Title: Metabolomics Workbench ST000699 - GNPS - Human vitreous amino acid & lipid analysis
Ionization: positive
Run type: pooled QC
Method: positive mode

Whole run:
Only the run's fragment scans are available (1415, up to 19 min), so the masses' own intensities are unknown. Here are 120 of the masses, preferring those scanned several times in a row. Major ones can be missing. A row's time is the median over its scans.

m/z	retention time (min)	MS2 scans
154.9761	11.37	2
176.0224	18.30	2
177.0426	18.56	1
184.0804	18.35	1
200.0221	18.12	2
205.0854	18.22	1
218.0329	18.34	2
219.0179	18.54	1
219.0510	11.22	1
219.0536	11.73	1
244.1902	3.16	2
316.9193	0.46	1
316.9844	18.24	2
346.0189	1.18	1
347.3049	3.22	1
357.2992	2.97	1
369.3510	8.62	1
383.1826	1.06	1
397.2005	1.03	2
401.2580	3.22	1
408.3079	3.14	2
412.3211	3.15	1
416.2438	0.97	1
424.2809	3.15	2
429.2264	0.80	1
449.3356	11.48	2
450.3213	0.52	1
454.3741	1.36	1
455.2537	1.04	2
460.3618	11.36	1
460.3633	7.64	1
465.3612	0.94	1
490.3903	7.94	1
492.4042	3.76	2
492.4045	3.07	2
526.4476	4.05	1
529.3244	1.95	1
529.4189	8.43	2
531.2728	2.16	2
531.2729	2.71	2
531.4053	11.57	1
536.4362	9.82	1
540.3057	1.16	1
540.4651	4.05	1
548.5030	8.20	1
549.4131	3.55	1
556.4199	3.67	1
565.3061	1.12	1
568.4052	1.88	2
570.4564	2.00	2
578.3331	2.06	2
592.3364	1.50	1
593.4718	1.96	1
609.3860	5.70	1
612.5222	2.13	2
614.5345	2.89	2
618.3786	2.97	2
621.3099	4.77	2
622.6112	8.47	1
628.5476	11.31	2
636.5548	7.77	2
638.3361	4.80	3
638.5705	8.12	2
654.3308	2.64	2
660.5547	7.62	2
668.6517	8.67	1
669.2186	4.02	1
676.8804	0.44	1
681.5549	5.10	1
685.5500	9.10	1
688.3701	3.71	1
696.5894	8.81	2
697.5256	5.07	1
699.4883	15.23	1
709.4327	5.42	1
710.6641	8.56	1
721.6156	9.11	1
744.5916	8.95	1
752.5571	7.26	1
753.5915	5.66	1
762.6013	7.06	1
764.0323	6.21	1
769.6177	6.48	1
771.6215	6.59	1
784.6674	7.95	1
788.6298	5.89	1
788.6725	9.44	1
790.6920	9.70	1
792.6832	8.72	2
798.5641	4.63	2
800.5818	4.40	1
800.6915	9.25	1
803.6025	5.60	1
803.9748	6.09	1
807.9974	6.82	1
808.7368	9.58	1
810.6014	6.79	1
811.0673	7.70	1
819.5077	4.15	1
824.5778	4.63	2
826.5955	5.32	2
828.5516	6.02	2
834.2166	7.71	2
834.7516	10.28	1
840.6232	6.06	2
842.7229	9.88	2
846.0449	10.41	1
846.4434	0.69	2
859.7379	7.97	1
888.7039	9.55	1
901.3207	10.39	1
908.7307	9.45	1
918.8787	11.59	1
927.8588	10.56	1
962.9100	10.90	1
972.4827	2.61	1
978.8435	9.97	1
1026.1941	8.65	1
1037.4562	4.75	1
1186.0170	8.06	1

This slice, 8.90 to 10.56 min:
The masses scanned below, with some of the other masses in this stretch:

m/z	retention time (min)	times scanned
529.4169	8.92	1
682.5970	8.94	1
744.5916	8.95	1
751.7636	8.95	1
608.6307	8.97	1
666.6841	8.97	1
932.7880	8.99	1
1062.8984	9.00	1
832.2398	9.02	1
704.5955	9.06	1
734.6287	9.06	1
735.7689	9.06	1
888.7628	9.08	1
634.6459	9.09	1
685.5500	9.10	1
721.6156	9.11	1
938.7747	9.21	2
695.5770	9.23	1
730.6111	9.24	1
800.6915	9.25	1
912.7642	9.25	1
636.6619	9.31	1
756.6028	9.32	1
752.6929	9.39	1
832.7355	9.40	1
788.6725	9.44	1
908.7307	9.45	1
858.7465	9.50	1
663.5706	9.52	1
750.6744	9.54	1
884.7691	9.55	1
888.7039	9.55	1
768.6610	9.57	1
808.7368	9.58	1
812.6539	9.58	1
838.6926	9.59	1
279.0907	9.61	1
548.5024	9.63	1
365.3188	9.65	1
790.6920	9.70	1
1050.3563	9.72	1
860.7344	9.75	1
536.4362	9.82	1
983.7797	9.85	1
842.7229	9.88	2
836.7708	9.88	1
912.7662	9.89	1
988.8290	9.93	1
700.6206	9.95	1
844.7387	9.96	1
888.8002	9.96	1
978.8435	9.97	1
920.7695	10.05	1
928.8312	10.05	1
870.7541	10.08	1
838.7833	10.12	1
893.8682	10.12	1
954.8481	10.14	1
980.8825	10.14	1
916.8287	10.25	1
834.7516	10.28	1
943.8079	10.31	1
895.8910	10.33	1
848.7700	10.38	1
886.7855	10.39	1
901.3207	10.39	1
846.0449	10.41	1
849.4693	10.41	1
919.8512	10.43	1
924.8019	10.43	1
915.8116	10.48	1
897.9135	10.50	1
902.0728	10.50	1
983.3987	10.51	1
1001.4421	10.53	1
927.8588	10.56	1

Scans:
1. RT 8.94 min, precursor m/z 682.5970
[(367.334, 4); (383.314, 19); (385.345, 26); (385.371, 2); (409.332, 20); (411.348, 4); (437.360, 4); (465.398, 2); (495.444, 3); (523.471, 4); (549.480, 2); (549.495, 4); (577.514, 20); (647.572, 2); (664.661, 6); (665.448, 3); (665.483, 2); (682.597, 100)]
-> triacylglycerol; TG 38:1; C41H76O6; [M+NH4]+.

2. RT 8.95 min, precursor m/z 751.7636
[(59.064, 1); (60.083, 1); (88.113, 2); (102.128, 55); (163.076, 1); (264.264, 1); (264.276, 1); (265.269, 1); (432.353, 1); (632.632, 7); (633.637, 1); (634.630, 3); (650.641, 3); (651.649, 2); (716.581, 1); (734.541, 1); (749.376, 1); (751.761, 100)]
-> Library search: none. Tentative formulas, best first: C48H99N2O3+, score 0.32. Fragments with one fitting formula: 102.128 C6H16N+.

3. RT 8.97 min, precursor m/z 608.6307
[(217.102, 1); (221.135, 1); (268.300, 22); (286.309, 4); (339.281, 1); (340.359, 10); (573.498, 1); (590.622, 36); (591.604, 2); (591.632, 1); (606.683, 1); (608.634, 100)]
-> C40H82NO2+; most likely C40H81NO2 as [M+H]+. No structure assigned. Class: Fatty Acyls.

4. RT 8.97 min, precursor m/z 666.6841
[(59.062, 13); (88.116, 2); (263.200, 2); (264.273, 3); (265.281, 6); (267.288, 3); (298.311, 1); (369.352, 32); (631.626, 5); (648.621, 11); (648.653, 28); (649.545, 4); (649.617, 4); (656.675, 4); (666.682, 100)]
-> Likely inorganic or metal-containing ion. A better scan would help confirm this.

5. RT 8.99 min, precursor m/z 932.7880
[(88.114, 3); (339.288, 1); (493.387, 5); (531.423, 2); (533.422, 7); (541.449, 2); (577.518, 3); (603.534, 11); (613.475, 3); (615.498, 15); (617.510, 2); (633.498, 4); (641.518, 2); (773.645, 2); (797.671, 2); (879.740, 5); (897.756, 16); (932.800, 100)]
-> Best ion formula, uncertain: C57H106NO8+.

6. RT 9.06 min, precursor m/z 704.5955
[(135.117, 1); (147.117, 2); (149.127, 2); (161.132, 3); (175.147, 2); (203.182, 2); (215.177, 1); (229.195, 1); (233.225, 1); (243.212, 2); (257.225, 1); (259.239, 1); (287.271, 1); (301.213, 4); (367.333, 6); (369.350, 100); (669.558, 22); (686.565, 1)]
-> Lipid CE 20:5;O (C47H74O3, [M+NH4]+); chains and positions are not fixed.

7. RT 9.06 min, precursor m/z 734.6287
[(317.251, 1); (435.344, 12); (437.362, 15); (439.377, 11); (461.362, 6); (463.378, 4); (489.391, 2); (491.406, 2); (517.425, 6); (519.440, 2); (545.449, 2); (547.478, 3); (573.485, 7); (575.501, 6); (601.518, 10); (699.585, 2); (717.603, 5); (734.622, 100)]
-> The ion is best explained as C45H84NO6+.

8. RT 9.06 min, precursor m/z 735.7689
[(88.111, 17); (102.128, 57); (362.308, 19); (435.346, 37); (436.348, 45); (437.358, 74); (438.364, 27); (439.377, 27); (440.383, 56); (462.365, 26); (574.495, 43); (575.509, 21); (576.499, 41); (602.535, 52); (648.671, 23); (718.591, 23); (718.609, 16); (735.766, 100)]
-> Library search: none. Formula: undetermined. Fragments with one fitting formula: 102.128 C6H16N+, 88.111 C5H14N+.

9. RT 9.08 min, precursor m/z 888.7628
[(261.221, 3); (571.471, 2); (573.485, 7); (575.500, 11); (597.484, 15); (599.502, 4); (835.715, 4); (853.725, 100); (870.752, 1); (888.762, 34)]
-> C55H102NO7+; most likely C55H98O7 as [M+NH4]+. No structure assigned. Class: Glycerolipids.

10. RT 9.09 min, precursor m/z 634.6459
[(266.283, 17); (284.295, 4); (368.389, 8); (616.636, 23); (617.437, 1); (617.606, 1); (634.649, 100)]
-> The ion is C42H84NO2+.

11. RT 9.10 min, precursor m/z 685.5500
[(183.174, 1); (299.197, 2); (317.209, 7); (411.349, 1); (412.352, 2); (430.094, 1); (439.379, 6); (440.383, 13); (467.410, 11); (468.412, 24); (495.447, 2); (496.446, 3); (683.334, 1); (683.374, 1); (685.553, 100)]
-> Best ion formula, uncertain: C45H74NaO3+. This ion alone may not settle the call.

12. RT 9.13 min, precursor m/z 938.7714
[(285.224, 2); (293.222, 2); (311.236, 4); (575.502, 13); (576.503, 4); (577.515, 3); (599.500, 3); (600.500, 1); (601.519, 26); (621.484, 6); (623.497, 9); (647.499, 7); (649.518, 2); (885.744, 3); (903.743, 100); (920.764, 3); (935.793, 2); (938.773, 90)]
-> Best ion formula, uncertain: C59H102NO7+. The selected precursor is its M+2 isotope peak.

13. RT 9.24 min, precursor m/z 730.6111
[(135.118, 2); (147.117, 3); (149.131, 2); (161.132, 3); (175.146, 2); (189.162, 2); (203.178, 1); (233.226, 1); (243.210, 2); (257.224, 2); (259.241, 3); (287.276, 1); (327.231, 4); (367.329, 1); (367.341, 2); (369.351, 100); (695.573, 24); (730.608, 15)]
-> Probably CE 22:6;O, C49H76O3, as [M+NH4]+.

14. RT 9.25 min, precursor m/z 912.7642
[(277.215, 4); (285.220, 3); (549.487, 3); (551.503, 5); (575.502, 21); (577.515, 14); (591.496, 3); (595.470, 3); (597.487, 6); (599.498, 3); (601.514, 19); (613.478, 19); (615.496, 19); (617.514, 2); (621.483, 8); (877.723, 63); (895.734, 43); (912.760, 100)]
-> Best ion formula, uncertain: C57H102NO7+.

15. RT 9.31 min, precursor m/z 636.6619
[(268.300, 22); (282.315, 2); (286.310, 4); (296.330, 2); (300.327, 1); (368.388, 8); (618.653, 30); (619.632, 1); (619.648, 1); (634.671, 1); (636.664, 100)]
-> [M+H]+ of C42H85NO2; a weak lead is N-[(2S,3R)-3-hydroxyoctadecan-2-yl]tetracosanamide, CCCCCCCCCCCCCCCCCCCCCCCC(=O)NC(C)C(O)CCCCCCCCCCCCCCC or something close to it.

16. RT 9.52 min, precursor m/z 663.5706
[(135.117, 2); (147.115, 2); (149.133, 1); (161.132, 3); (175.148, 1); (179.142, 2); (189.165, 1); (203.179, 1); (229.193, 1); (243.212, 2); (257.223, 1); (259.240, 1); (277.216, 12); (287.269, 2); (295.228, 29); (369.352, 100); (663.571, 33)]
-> C45H75O3+; most likely C45H74O3 as [M+H]+. No structure assigned. Class: Steroids and steroid derivatives.
Chance of each structure for C45H74O3 [M+H]+:
CCCCCc1oc(CCCCCCC(=O)OC2CCC3(C)C(=CCC4C3CCC3(C)C(C(C)CCCC(C)C)CCC43)C2)c(C)c1C: 14%
none of these: 86%

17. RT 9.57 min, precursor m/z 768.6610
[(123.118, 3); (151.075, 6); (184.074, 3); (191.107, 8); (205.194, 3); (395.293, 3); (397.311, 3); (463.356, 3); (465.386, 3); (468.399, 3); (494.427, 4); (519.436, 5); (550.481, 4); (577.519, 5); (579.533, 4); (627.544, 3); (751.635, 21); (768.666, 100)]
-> Best ion formula, uncertain: C53H86NO2+. A better scan would help confirm this.

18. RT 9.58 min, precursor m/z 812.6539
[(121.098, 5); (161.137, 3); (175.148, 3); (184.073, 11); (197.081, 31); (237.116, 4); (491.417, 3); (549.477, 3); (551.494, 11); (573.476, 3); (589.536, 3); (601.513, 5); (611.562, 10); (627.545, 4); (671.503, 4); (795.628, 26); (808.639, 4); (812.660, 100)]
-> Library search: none. Formula: undetermined. Mass differences fit NH3 to 795.628.

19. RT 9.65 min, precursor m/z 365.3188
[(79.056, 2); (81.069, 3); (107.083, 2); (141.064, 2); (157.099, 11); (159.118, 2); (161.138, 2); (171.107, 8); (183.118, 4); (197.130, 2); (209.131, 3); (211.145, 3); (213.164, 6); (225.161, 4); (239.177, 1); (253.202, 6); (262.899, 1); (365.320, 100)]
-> Best ion formula, uncertain: C27H41+. The call may need more than this one scan.

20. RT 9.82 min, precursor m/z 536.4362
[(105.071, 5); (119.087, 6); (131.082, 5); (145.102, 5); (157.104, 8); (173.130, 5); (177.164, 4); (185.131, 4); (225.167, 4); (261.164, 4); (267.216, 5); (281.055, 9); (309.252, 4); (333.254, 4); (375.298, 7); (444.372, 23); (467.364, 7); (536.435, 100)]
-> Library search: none. Formula: undetermined. Fragments with one fitting formula: 145.102 C11H13+, 105.071 C8H9+.

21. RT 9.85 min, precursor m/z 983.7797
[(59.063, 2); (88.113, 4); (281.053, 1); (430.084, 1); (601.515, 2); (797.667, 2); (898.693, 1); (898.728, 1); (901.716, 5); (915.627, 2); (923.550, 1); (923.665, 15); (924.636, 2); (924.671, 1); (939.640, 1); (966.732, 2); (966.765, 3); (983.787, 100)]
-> Best ion formula, uncertain: C63H103N2O6+. This ion alone may not settle the call.

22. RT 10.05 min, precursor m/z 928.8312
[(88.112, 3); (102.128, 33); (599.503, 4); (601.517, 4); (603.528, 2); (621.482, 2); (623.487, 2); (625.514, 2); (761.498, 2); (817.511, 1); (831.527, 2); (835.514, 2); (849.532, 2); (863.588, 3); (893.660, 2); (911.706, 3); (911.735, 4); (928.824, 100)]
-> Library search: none. Formula: undetermined. Fragments with one fitting formula: 102.128 C6H16N+, 88.112 C5H14N+.

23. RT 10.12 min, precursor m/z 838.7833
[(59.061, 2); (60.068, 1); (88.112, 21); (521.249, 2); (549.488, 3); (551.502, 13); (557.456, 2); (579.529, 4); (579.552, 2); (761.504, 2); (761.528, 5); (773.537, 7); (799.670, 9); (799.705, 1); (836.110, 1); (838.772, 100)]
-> Best ion formula, uncertain: C52H104NO6+. Class: Glycerolipids. A better scan would help confirm this.

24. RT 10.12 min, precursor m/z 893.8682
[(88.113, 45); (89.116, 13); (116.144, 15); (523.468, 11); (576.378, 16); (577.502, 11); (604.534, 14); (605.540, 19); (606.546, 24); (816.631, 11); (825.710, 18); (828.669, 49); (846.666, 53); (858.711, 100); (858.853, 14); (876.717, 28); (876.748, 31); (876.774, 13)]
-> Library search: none. Formula: undetermined. Fragments with one fitting formula: 116.144 C7H18N+, 88.113 C5H14N+.

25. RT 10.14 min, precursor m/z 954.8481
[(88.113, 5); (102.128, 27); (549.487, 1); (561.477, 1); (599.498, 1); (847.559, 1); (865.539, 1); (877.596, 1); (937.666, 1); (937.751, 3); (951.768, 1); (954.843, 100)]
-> Best ion formula, uncertain: C61H112NO6+. A better scan would help confirm this.

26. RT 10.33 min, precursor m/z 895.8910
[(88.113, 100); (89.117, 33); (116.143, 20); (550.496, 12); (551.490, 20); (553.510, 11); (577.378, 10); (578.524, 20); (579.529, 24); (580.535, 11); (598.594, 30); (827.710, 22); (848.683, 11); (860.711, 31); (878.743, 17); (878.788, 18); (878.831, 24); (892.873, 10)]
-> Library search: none. Formula: undetermined. Fragments with one fitting formula: 116.143 C7H18N+, 88.113 C5H14N+.

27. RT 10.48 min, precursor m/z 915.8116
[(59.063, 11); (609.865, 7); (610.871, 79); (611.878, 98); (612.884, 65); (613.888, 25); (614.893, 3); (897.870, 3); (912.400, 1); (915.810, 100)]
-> Best ion formula, uncertain: C57H107N2O6+. This ion alone may not settle the call. Much of the strong signal is not assigned to this ion.

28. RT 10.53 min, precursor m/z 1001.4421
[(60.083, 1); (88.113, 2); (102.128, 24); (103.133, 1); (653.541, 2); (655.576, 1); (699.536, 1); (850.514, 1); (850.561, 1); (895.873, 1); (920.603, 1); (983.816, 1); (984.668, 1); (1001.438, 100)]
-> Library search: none. Formula: undetermined. Fragments with one fitting formula: 102.128 C6H16N+, 88.113 C5H14N+.

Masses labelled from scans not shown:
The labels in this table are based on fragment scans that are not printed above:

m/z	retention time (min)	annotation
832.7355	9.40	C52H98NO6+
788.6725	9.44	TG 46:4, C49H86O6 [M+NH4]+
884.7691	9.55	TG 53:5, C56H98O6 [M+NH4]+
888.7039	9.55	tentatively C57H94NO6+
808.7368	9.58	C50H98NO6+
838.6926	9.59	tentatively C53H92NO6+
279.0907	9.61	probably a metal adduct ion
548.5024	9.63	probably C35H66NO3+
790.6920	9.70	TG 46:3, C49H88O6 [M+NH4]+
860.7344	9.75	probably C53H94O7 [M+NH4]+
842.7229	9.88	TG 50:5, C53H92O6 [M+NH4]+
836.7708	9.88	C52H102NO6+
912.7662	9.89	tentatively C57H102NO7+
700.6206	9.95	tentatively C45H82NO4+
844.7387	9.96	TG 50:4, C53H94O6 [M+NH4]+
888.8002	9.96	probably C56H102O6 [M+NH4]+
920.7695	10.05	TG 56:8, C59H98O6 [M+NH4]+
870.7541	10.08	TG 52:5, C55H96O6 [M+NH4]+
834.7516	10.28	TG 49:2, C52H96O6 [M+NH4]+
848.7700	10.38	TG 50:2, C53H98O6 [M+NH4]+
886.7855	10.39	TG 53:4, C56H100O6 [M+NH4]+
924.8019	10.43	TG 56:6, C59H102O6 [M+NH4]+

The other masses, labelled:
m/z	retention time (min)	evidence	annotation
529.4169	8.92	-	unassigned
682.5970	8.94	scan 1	TG 38:1, C41H76O6 [M+NH4]+
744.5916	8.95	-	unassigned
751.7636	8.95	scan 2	unassigned
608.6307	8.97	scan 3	probably C40H81NO2 [M+H]+
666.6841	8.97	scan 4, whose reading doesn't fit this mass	unassigned
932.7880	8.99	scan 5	tentatively C57H106NO8+
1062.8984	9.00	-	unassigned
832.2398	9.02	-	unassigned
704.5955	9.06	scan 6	CE 20:5;O, C47H74O3 [M+NH4]+
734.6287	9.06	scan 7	C45H84NO6+
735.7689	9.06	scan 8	unassigned
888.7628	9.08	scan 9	probably C55H98O7 [M+NH4]+
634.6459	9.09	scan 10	C42H84NO2+
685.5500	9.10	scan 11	tentatively C45H74NaO3+
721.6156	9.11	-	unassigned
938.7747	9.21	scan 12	perhaps an isotope peak of C59H102NO7+
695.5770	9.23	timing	probably [M+H-H2O]+ of the molecule that gives 730.6111 (likely CE 22:6;O)
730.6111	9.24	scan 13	likely CE 22:6;O, C49H76O3 [M+NH4]+
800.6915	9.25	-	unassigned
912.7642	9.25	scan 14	tentatively C57H102NO7+
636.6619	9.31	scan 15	tentatively N-[(2S,3R)-3-hydroxyoctadecan-2-yl]tetracosanamide or an isomer, C42H85NO2 [M+H]+
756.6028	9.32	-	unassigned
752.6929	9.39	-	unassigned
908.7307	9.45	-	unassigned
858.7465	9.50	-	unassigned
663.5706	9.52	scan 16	probably C45H74O3 [M+H]+
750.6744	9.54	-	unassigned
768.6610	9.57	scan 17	tentatively C53H86NO2+
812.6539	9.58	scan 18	unassigned
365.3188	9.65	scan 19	tentatively C27H41+
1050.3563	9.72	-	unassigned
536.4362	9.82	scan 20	unassigned
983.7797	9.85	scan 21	tentatively C63H103N2O6+
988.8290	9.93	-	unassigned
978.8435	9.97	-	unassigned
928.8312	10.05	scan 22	unassigned
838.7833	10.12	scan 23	tentatively C52H104NO6+
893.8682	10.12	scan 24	unassigned
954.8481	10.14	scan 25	tentatively C61H112NO6+
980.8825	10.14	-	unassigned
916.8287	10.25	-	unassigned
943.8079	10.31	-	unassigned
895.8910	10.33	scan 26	unassigned
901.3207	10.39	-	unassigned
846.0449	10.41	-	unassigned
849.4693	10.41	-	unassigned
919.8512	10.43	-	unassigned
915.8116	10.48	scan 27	tentatively C57H107N2O6+ (the spectrum may be mixed)
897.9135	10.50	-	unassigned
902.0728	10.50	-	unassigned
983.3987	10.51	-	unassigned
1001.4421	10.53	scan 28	unassigned
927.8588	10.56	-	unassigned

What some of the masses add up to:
- At 9.24 min, 2 masses probably come from one molecule, likely CE 22:6;O (C49H76O3): 730.6111 [M+NH4]+ and 695.5770 [M+H-H2O]+.